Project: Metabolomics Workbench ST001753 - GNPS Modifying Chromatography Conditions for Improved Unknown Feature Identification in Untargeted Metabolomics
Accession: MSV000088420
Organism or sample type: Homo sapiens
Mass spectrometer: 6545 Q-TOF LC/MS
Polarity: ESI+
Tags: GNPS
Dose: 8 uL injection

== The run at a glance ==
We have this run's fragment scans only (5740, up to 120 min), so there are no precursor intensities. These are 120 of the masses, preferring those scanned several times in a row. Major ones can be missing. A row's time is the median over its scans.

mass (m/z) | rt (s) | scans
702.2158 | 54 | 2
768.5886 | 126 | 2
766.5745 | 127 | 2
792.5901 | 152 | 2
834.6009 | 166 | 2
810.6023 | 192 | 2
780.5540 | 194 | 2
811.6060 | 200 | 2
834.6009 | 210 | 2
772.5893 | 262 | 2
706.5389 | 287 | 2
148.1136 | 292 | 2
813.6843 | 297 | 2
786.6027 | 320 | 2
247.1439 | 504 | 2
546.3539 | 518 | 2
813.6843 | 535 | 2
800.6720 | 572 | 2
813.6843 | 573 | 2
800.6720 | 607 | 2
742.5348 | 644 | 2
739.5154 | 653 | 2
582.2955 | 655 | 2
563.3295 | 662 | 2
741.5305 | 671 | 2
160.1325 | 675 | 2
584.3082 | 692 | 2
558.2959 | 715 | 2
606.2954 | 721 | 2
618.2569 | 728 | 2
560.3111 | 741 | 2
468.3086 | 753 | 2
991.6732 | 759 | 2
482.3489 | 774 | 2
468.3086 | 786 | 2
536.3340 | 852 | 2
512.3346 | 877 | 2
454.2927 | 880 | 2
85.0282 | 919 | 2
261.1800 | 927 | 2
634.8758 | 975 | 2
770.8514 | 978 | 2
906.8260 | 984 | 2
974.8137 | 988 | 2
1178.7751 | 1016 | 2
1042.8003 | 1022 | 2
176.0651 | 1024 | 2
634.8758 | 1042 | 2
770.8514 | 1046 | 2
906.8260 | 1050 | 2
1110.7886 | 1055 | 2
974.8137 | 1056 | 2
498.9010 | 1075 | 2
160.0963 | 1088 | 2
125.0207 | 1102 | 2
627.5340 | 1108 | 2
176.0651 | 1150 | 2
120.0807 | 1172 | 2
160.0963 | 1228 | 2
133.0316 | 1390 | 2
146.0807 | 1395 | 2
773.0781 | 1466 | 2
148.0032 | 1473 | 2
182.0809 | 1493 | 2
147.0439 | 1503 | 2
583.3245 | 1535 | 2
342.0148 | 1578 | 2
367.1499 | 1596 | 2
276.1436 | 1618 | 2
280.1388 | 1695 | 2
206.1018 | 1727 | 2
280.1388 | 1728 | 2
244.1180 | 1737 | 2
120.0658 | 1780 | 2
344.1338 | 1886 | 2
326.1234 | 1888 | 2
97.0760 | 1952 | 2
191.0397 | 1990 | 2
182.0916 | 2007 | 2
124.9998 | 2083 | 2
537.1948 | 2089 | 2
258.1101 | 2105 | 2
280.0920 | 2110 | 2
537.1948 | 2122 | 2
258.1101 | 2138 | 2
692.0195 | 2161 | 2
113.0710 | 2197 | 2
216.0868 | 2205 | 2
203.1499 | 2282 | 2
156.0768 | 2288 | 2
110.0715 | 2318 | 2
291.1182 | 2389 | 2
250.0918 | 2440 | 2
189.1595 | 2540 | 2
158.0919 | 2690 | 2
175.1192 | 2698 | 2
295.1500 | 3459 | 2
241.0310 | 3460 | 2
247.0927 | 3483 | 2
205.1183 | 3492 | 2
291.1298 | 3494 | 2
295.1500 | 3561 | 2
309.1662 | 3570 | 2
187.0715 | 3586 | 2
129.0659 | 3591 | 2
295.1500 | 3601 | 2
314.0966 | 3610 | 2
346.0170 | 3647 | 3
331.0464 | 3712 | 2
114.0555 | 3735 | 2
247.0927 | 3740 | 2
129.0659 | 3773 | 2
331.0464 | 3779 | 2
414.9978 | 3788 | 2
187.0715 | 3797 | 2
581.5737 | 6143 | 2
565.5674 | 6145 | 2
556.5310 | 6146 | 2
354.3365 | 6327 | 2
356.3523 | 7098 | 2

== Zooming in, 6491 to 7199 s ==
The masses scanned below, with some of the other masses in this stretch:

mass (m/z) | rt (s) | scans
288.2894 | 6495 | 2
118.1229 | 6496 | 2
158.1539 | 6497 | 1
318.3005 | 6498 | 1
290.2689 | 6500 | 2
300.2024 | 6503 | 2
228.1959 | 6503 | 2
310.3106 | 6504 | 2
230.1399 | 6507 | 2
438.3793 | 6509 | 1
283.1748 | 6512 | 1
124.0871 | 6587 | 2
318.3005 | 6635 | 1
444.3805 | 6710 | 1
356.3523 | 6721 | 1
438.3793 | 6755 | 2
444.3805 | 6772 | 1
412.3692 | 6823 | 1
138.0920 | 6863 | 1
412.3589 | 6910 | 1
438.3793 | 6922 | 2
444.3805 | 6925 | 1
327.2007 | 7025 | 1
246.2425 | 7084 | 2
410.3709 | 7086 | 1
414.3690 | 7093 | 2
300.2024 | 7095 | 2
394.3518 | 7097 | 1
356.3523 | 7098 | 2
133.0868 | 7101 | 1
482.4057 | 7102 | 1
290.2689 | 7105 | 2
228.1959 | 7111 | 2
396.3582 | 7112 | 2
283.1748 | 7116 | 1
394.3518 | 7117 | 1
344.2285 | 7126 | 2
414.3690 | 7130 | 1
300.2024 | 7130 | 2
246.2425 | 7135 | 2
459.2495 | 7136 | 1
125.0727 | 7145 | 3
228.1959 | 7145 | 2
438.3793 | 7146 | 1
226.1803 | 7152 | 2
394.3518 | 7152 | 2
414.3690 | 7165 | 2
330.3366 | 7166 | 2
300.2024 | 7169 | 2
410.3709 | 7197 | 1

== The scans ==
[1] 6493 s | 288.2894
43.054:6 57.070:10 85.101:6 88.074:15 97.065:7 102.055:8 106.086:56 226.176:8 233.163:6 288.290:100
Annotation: Ion formula C17H38NO2+; adduct and structure open.
Peak assignments: m/z 43.054 C3H7+ | m/z 57.070 C4H9+ | m/z 85.101 C6H13+ | m/z 97.065 C6H9O+ | m/z 288.290 precursor

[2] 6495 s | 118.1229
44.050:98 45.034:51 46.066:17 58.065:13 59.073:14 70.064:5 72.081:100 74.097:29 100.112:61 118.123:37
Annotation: C6H15NO, seen as [M+H]+. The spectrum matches N,N-Diethylethanolamine, CCN(CC)CCO (MSI level 2).
Peak assignments: m/z 44.050 C2H6N+ (loss of C4H10O) | m/z 45.034 C2H5O+ (loss of C4H11N) | m/z 46.066 C2H8N+ (loss of C4H8O) | m/z 58.065 C3H8N+ (loss of C3H8O) | m/z 70.064 C4H8N+ | m/z 72.081 C4H10N+ (loss of C2H6O) | m/z 74.097 C4H12N+ (loss of C2H4O) | m/z 100.112 C6H14N+ (loss of H2O) | m/z 118.123 precursor

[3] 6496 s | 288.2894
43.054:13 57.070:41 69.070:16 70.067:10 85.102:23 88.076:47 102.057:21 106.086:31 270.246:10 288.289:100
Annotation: Ion formula C17H38NO2+; adduct and structure open.
Peak assignments: m/z 43.054 C3H7+ | m/z 57.070 C4H9+ | m/z 69.070 C5H9+ | m/z 85.102 C6H13+ | m/z 288.289 precursor

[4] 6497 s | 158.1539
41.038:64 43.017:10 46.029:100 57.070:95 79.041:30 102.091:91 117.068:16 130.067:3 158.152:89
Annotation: Likely formula C9H19NO ([M+H]+, ion C9H20NO+).
Peak assignments: m/z 41.038 C3H5+ (loss of C6H15NO) | m/z 43.017 C2H3O+ (loss of C7H17N) | m/z 46.029 CH4NO+ (loss of C8H16) | m/z 57.070 C4H9+ (loss of C5H11NO) | m/z 102.091 C5H12NO+ (loss of C4H8) | m/z 158.152 precursor

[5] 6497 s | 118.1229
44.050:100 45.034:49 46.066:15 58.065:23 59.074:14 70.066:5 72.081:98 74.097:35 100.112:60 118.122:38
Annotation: C6H15NO, seen as [M+H]+. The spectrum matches N,N-Diethylethanolamine, CCN(CC)CCO (MSI level 2).
Peak assignments: m/z 44.050 C2H6N+ (loss of C4H10O) | m/z 45.034 C2H5O+ (loss of C4H11N) | m/z 46.066 C2H8N+ (loss of C4H8O) | m/z 58.065 C3H8N+ (loss of C3H8O) | m/z 72.081 C4H10N+ (loss of C2H6O) | m/z 74.097 C4H12N+ (loss of C2H4O) | m/z 100.112 C6H14N+ (loss of H2O) | m/z 118.122 precursor

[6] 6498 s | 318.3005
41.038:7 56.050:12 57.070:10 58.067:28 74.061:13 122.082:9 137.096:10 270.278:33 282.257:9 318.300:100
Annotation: Ion formula probably C18H40NO3+.
Structure candidates for C18H36O3 [M+NH4]+, most likely first: 2-hydroxyoctadecanoate, CCCCCCCCCCCCCCCCC(O)C(=O)O, p=0.25 | 10(S)-Hydroxyoctadecanoic acid, CCCCCCCCC(O)CCCCCCCCC(=O)O, p=0.04 | none of these, p=0.71
Peak assignments: m/z 41.038 C3H5+ | m/z 56.050 C3H6N+ | m/z 57.070 C4H9+ | m/z 74.061 C3H8NO+ | m/z 122.082 C4H12NO3+ (loss of C14H28) | m/z 137.096 C9H13O+ | m/z 270.278 C17H36NO+ (loss of CH4O2) | m/z 318.300 precursor

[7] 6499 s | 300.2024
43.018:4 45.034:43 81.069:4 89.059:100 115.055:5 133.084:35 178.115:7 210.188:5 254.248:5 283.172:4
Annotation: [M+NH4]+ of C12H26O7, probably Hexaethylene glycol, OCCOCCOCCOCCOCCOCCO.
Structure candidates for C12H26O7 [M+NH4]+, most likely first: Hexaethylene glycol, OCCOCCOCCOCCOCCOCCO, p=0.89 | none of these, p=0.11
Peak assignments: m/z 43.018 C2H3O+ | m/z 45.034 C2H5O+ | m/z 81.069 C6H9+ | m/z 89.059 C4H9O2+ (piece *CCOCCO) | m/z 115.055 C9H7+

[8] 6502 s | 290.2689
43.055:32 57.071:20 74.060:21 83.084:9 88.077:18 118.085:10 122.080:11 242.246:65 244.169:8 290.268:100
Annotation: Ion formula probably C16H36NO3+.

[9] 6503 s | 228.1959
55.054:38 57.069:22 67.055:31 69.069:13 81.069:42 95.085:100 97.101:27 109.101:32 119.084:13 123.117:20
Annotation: Ion formula C13H26NO2+; adduct and structure open.
Peak assignments: m/z 55.054 C4H7+ (loss of C9H19NO2) | m/z 57.069 C4H9+ (loss of C9H17NO2) | m/z 67.055 C5H7+ (loss of C8H19NO2) | m/z 81.069 C6H9+ (loss of C7H17NO2) | m/z 95.085 C7H11+ (loss of C6H15NO2) | m/z 97.101 C7H13+ (loss of C6H13NO2) | m/z 109.101 C8H13+ (loss of C5H13NO2) | m/z 123.117 C9H15+ (loss of C4H11NO2)

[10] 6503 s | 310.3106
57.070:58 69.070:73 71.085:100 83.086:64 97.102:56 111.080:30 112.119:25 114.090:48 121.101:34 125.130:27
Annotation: Ion formula C20H40NO+; adduct and structure open.
Peak assignments: m/z 57.070 C4H9+ | m/z 69.070 C5H9+ | m/z 71.085 C5H11+ | m/z 83.086 C6H11+ | m/z 111.080 C7H11O+ (loss of C13H29N) | m/z 114.090 C6H12NO+ (loss of C14H28) | m/z 121.101 C9H13+

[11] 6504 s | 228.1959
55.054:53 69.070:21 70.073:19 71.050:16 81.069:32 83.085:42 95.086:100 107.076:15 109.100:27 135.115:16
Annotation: Ion formula C13H26NO2+; adduct and structure open.
Peak assignments: m/z 55.054 C4H7+ (loss of C9H19NO2) | m/z 69.070 C5H9+ (loss of C8H17NO2) | m/z 81.069 C6H9+ (loss of C7H17NO2) | m/z 83.085 C6H11+ (loss of C7H15NO2) | m/z 95.086 C7H11+ (loss of C6H15NO2) | m/z 109.100 C8H13+ (loss of C5H13NO2)

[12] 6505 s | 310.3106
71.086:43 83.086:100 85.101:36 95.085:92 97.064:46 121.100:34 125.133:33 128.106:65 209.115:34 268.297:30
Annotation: Ion formula C20H40NO+; adduct and structure open.
Peak assignments: m/z 71.086 C5H11+ | m/z 83.086 C6H11+ | m/z 85.101 C6H13+ | m/z 95.085 C7H11+ | m/z 97.064 C6H9O+ | m/z 125.133 C9H17+ (loss of C11H23NO)

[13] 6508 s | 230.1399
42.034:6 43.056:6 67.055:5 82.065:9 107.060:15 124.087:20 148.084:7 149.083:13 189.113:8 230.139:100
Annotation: Ion formula C12H16N5+; adduct and structure open.
Peak assignments: m/z 42.034 C2H4N+ (loss of C10H12N4) | m/z 67.055 C5H7+ (loss of C7H9N5) | m/z 82.065 C5H8N+ (loss of C7H8N4) | m/z 107.060 C6H7N2+ (loss of C6H9N3) | m/z 124.087 C6H10N3+ (loss of C6H6N2) | m/z 149.083 C7H9N4+ (loss of C5H7N) | m/z 189.113 C10H13N4+ (loss of C2H3N) | m/z 230.139 precursor

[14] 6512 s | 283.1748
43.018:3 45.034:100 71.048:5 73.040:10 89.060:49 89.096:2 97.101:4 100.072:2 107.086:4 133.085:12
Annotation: [M+H]+ of C12H26O7: Hexaethylene glycol, OCCOCCOCCOCCOCCOCCO, or an isomer much like it.
Structure candidates for C12H26O7 [M+H]+, most likely first: Hexaethylene glycol, OCCOCCOCCOCCOCCOCCO, p=0.47 | none of these, p=0.53
Peak assignments: m/z 45.034 C2H5O+ | m/z 71.048 C4H7O+ | m/z 89.060 C4H9O2+ (loss of C8H18O5) | m/z 97.101 C7H13+ | m/z 133.085 C6H13O3+ (loss of C6H14O4)

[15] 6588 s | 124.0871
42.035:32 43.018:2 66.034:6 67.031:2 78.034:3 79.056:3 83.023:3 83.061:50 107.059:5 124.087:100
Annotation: Ion formula C6H10N3+; adduct and structure open. This scan alone may not settle the call.
Peak assignments: m/z 66.034 C4H4N+ (loss of C2H6N2) | m/z 78.034 C5H4N+ (loss of CH6N2) | m/z 83.061 C4H7N2+ (loss of C2H3N) | m/z 124.087 precursor

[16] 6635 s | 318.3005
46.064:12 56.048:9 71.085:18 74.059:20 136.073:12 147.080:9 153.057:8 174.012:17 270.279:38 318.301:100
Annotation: Ion formula C18H40NO3+; adduct and structure open.
Structure candidates for C18H36O3 [M+NH4]+, most likely first: 2-hydroxyoctadecanoate, CCCCCCCCCCCCCCCCC(O)C(=O)O, p=0.13 | 10(S)-Hydroxyoctadecanoic acid, CCCCCCCCC(O)CCCCCCCCC(=O)O, p=0.07 | 8-hydroxyoctadecanoic acid, CCCCCCCCCCC(O)CCCCCCC(=O)O, p=0.03 | none of these, p=0.77
Peak assignments: m/z 46.064 C2H8N+ | m/z 56.048 C3H6N+ | m/z 71.085 C5H11+ | m/z 74.059 C3H8NO+ | m/z 270.279 C17H36NO+ (loss of CH4O2) | m/z 318.301 precursor

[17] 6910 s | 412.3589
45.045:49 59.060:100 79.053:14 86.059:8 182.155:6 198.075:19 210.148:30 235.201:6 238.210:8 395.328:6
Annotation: Low-mass fragments fit 86.059 C4H8NO+, 79.053 C6H7+, 59.060 C2H7N2+.

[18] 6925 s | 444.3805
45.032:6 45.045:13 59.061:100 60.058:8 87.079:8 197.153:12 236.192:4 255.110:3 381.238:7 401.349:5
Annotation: Low-mass fragments fit 59.061 C2H7N2+. Candidate ion formulas, none certain: C24H50N3O4+, score 0.24.

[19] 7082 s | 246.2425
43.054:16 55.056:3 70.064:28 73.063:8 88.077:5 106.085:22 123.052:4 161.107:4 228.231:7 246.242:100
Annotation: Tentatively 2-[decyl(2-hydroxyethyl)amino]ethanol, CCCCCCCCCCN(CCO)CCO or a related isomer (C14H31NO2, [M+H]+). Class: Organonitrogen compounds. This scan alone may not settle the call.
Peak assignments: m/z 43.054 C3H7+ | m/z 70.064 C4H8N+ | m/z 228.231 C14H30NO+ (loss of H2O) | m/z 246.242 precursor

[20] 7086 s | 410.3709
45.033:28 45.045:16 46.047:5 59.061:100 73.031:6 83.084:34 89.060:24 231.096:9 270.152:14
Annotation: Low-mass fragments fit 89.060 C4H9O2+, 59.061 C2H7N2+, 45.033 C2H5O+.

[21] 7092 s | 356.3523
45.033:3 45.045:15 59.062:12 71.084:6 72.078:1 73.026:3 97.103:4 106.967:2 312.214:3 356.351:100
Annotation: Ion formula probably C22H46NO2+.

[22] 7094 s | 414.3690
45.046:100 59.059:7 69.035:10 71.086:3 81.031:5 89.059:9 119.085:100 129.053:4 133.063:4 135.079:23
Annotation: Low-mass fragments fit 119.085 C9H11+, 89.059 C4H9O2+.

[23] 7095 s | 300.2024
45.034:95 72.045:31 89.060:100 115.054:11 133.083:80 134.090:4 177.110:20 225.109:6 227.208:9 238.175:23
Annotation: Ion formula probably C12H30NO7+. This ion alone may not settle the call.
Peak assignments: m/z 45.034 C2H5O+ | m/z 89.060 C4H9O2+ | m/z 115.054 C9H7+

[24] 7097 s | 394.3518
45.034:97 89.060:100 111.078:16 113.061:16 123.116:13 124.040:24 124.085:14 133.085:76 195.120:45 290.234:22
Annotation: Likely formula C21H44O5 ([M+NH4]+, ion C21H48NO5+). This scan alone may not settle the call.
Structure candidates for C21H44O5 [M+NH4]+, most likely first: 2-[2-[2-(2-tridecoxyethoxy)ethoxy]ethoxy]ethanol, CCCCCCCCCCCCCOCCOCCOCCOCCO, p=0.12 | 2-[2-[2-(2-tridecan-7-yloxyethoxy)ethoxy]ethoxy]ethanol, CCCCCCC(CCCCCC)OCCOCCOCCOCCO, p=0.06 | CCCCCCCCCCCC(C)OCCOCCOCCOCCO (in silico), p=0.04 | none of these, p=0.78
Peak assignments: m/z 45.034 C2H5O+ | m/z 113.061 C6H9O2+ | m/z 123.116 C9H15+

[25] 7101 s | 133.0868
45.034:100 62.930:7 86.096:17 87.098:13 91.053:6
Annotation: Low-mass fragments fit 45.034 C2H5O+.

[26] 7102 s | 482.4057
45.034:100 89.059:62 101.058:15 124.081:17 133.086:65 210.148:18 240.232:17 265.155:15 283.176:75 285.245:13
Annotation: Ion formula probably C25H56NO7+. This spectrum alone may not be enough to confirm it.
Structure candidates for C25H52O7 [M+NH4]+, most likely first: CCCCCCCCCCCCCOCCOCCOCCOCCOCCOCCO, p=0.16 | CCCCCCCCCCCC(C)OCCOCCOCCOCCOCCOCCO (in silico), p=0.03 | none of these, p=0.81
Peak assignments: m/z 210.148 C12H20NO2+ | m/z 240.232 C15H30NO+ | m/z 283.176 C12H27O7+ (loss of C13H29N)

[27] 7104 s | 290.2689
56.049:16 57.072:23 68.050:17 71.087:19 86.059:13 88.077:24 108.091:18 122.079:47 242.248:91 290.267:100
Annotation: Ion formula probably C16H36NO3+.

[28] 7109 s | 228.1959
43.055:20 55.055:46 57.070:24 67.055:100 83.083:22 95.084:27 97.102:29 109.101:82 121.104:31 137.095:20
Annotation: Ion formula C13H26NO2+; adduct and structure open. This scan alone may not settle the call.
Peak assignments: m/z 43.055 C3H7+ (loss of C10H19NO2) | m/z 55.055 C4H7+ (loss of C9H19NO2) | m/z 57.070 C4H9+ (loss of C9H17NO2) | m/z 67.055 C5H7+ (loss of C8H19NO2) | m/z 109.101 C8H13+ (loss of C5H13NO2)

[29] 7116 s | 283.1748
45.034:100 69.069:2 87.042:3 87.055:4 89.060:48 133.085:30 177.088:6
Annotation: Ion formula probably C12H27O7+. This ion alone may not settle the call.

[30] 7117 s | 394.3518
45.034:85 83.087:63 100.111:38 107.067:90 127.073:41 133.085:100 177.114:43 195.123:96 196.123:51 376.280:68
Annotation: Ion formula probably C21H48NO5+.

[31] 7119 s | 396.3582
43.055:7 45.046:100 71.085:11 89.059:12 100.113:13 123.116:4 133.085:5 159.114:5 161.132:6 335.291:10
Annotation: Candidate ion formulas, none certain: C23H46N3O2+, score 0.67. The first would be C23H45N3O2 as [M+H]+. Assuming C23H46N3O2+: assigned product ions: 161.132 C12H17+, 123.116 C9H15+, 71.085 C5H11+.

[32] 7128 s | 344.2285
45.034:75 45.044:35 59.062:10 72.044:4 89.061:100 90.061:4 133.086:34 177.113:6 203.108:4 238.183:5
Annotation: Tentatively heptaethylene glycol, OCCOCCOCCOCCOCCOCCOCCO (C14H30O8, [M+NH4]+). This scan alone may not settle the call.
Structure candidates for C14H30O8 [M+NH4]+, most likely first: heptaethylene glycol, OCCOCCOCCOCCOCCOCCOCCO, p=0.50 | none of these, p=0.50
Peak assignments: m/z 45.034 C2H5O+ | m/z 89.061 C4H9O2+ | m/z 133.086 C6H13O3+ | m/z 177.113 C8H17O4+

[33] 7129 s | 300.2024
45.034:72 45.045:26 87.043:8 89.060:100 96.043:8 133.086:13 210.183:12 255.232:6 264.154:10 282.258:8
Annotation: [M+NH4]+ of C12H26O7, probably Hexaethylene glycol, OCCOCCOCCOCCOCCOCCO.
Structure candidates for C12H26O7 [M+NH4]+, most likely first: Hexaethylene glycol, OCCOCCOCCOCCOCCOCCO, p=0.87 | none of these, p=0.13
Peak assignments: m/z 45.034 C2H5O+ | m/z 87.043 C4H7O2+ | m/z 89.060 C4H9O2+ (piece *CCOCCO) | m/z 133.086 C6H13O3+ (piece *CCOCCOCCO)

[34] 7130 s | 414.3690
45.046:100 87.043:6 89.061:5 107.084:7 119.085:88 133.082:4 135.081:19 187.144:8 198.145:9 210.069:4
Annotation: Low-mass fragments fit 135.081 C9H11O+, 119.085 C9H11+, 87.043 C4H7O2+.

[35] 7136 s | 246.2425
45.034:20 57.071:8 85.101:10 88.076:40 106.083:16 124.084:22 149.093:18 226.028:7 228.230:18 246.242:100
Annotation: Ion formula probably C14H32NO2+.

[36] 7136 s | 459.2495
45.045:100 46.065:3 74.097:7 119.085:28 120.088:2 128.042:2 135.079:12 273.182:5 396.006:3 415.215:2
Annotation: Low-mass fragments fit 119.085 C9H11+, 74.097 C4H12N+.

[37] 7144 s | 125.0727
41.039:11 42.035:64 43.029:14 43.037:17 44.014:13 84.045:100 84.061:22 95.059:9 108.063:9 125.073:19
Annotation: Low-mass fragments fit 84.045 C4H6NO+, 41.039 C3H5+.

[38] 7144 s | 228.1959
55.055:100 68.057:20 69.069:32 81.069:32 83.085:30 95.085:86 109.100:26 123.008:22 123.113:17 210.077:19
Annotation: Ion formula C13H26NO2+; adduct and structure open. This scan alone may not settle the call.
Peak assignments: m/z 55.055 C4H7+ (loss of C9H19NO2) | m/z 69.069 C5H9+ (loss of C8H17NO2) | m/z 81.069 C6H9+ (loss of C7H17NO2) | m/z 83.085 C6H11+ (loss of C7H15NO2) | m/z 95.085 C7H11+ (loss of C6H15NO2)

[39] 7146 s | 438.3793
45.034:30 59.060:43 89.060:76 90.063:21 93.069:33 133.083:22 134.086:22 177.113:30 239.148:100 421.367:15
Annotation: Tentatively 2-[2-[2-[2-(2-tridecoxyethoxy)ethoxy]ethoxy]ethoxy]ethanol, CCCCCCCCCCCCCOCCOCCOCCOCCOCCO or a related isomer (C23H48O6, [M+NH4]+).
Structure candidates for C23H48O6 [M+NH4]+, most likely first: 2-[2-[2-[2-(2-tridecoxyethoxy)ethoxy]ethoxy]ethoxy]ethanol, CCCCCCCCCCCCCOCCOCCOCCOCCOCCO, p=0.16 | none of these, p=0.84
Peak assignments: m/z 45.034 C2H5O+ | m/z 239.148 C10H23O6+ (loss of C13H29N)

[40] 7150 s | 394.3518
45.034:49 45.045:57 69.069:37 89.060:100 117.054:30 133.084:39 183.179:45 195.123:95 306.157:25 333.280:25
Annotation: Ion formula probably C21H48NO5+.
Structure candidates for C21H44O5 [M+NH4]+, most likely first: 2-[2-[2-(2-tridecoxyethoxy)ethoxy]ethoxy]ethanol, CCCCCCCCCCCCCOCCOCCOCCOCCO, p=0.35 | none of these, p=0.65
Peak assignments: m/z 45.034 C2H5O+ | m/z 117.054 C5H9O3+ | m/z 195.123 C8H19O5+ (loss of C13H29N)

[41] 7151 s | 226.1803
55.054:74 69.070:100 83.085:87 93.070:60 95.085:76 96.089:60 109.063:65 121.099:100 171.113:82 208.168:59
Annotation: Ion formula C13H24NO2+; adduct and structure open.

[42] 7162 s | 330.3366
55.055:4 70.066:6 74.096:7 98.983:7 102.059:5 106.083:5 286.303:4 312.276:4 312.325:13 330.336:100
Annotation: Ion formula C20H44NO2+; adduct and structure open.

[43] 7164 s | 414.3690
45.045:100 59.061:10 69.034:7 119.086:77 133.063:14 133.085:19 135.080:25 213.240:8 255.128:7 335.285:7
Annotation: Low-mass fragments fit 135.080 C9H11O+, 69.034 C4H5O+, 59.061 C2H7N2+.

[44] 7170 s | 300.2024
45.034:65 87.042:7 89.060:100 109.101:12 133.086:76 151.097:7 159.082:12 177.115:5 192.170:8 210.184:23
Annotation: [M+NH4]+ of C12H26O7, probably Hexaethylene glycol, OCCOCCOCCOCCOCCOCCO.
Structure candidates for C12H26O7 [M+NH4]+, most likely first: Hexaethylene glycol, OCCOCCOCCOCCOCCOCCO, p=0.88 | none of these, p=0.12
Peak assignments: m/z 45.034 C2H5O+ | m/z 89.060 C4H9O2+ (piece *CCOCCO) | m/z 109.101 C8H13+ | m/z 133.086 C6H13O3+ (piece *CCOCCOCCO) | m/z 151.097 C6H15O4+ (piece *OCCOCCOCCO)

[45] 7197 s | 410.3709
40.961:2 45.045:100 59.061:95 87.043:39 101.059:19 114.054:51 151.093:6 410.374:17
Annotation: Low-mass fragments fit 87.043 C4H7O2+, 59.061 C2H7N2+.

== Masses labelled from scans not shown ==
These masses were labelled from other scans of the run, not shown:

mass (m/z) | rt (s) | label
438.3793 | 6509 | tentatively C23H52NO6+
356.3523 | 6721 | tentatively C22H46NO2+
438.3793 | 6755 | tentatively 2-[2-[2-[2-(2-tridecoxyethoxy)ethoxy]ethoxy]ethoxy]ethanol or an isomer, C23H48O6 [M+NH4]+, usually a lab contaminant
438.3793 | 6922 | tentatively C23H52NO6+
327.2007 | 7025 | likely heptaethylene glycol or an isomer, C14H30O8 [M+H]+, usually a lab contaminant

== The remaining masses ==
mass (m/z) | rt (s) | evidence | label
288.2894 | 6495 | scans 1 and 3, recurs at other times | C17H38NO2+ (perhaps background, or a peak's tail)
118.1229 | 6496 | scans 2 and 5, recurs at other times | putatively N,N-Diethylethanolamine, C6H15NO [M+H]+, usually a lab contaminant (perhaps background, or a peak's tail)
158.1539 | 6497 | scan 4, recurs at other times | probably C9H19NO [M+H]+ (perhaps background, or a peak's tail)
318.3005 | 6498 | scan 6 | tentatively C18H40NO3+
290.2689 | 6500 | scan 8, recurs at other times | tentatively C16H36NO3+ (perhaps background, or a peak's tail)
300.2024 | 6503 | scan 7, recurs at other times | likely Hexaethylene glycol, C12H26O7 [M+NH4]+, usually a lab contaminant (perhaps background, or a peak's tail)
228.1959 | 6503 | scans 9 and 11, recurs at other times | C13H26NO2+ (perhaps background, or a peak's tail)
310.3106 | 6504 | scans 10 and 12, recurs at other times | C20H40NO+ (perhaps background, or a peak's tail)
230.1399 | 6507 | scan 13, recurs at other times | C12H16N5+ (perhaps background, or a peak's tail)
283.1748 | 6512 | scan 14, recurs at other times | Hexaethylene glycol or an isomer, C12H26O7 [M+H]+, usually a lab contaminant (perhaps background, or a peak's tail)
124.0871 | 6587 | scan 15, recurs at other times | probably C6H10N3+ (perhaps background, or a peak's tail)
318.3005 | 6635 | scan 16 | C18H40NO3+
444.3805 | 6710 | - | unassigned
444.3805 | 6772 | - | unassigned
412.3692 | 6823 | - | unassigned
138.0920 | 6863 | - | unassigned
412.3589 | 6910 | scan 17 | unassigned
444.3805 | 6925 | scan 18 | unassigned
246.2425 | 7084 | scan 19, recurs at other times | tentatively 2-[decyl(2-hydroxyethyl)amino]ethanol or an isomer, C14H31NO2 [M+H]+, usually a lab contaminant (perhaps background, or a peak's tail)
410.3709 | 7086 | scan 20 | unassigned
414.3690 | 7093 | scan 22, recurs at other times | unassigned (perhaps background, or a peak's tail)
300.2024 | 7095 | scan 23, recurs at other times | tentatively C12H30NO7+ (perhaps background, or a peak's tail)
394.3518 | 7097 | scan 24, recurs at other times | probably C21H44O5 [M+NH4]+ (perhaps background, or a peak's tail)
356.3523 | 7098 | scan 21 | tentatively C22H46NO2+
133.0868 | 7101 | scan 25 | unassigned
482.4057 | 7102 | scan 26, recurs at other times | tentatively C25H56NO7+ (perhaps background, or a peak's tail)
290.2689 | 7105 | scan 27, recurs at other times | tentatively C16H36NO3+ (perhaps background, or a peak's tail)
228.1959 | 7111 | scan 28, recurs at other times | probably C13H26NO2+ (perhaps background, or a peak's tail)
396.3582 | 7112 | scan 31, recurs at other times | unassigned (perhaps background, or a peak's tail)
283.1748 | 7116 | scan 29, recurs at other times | tentatively C12H27O7+ (perhaps background, or a peak's tail)
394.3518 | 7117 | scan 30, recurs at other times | tentatively C21H48NO5+ (perhaps background, or a peak's tail)
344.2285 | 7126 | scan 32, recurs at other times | tentatively heptaethylene glycol, C14H30O8 [M+NH4]+, usually a lab contaminant (perhaps background, or a peak's tail)
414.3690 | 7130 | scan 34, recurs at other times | unassigned (perhaps background, or a peak's tail)
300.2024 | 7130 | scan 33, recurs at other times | likely Hexaethylene glycol, C12H26O7 [M+NH4]+, usually a lab contaminant (perhaps background, or a peak's tail)
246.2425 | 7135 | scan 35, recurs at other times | tentatively C14H32NO2+ (perhaps background, or a peak's tail)
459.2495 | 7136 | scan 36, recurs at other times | unassigned (perhaps background, or a peak's tail)
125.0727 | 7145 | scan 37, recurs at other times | unassigned (perhaps background, or a peak's tail)
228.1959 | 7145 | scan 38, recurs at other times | probably C13H26NO2+ (perhaps background, or a peak's tail)
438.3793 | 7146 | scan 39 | tentatively 2-[2-[2-[2-(2-tridecoxyethoxy)ethoxy]ethoxy]ethoxy]ethanol or an isomer, C23H48O6 [M+NH4]+, usually a lab contaminant
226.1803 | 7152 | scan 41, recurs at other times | probably C13H24NO2+ (perhaps background, or a peak's tail)
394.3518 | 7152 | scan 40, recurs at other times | tentatively C21H48NO5+ (perhaps background, or a peak's tail)
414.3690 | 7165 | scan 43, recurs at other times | unassigned (perhaps background, or a peak's tail)
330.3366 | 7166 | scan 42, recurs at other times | probably C20H44NO2+ (perhaps background, or a peak's tail)
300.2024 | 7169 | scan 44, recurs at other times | likely Hexaethylene glycol, C12H26O7 [M+NH4]+, usually a lab contaminant (perhaps background, or a peak's tail)
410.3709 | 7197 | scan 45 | unassigned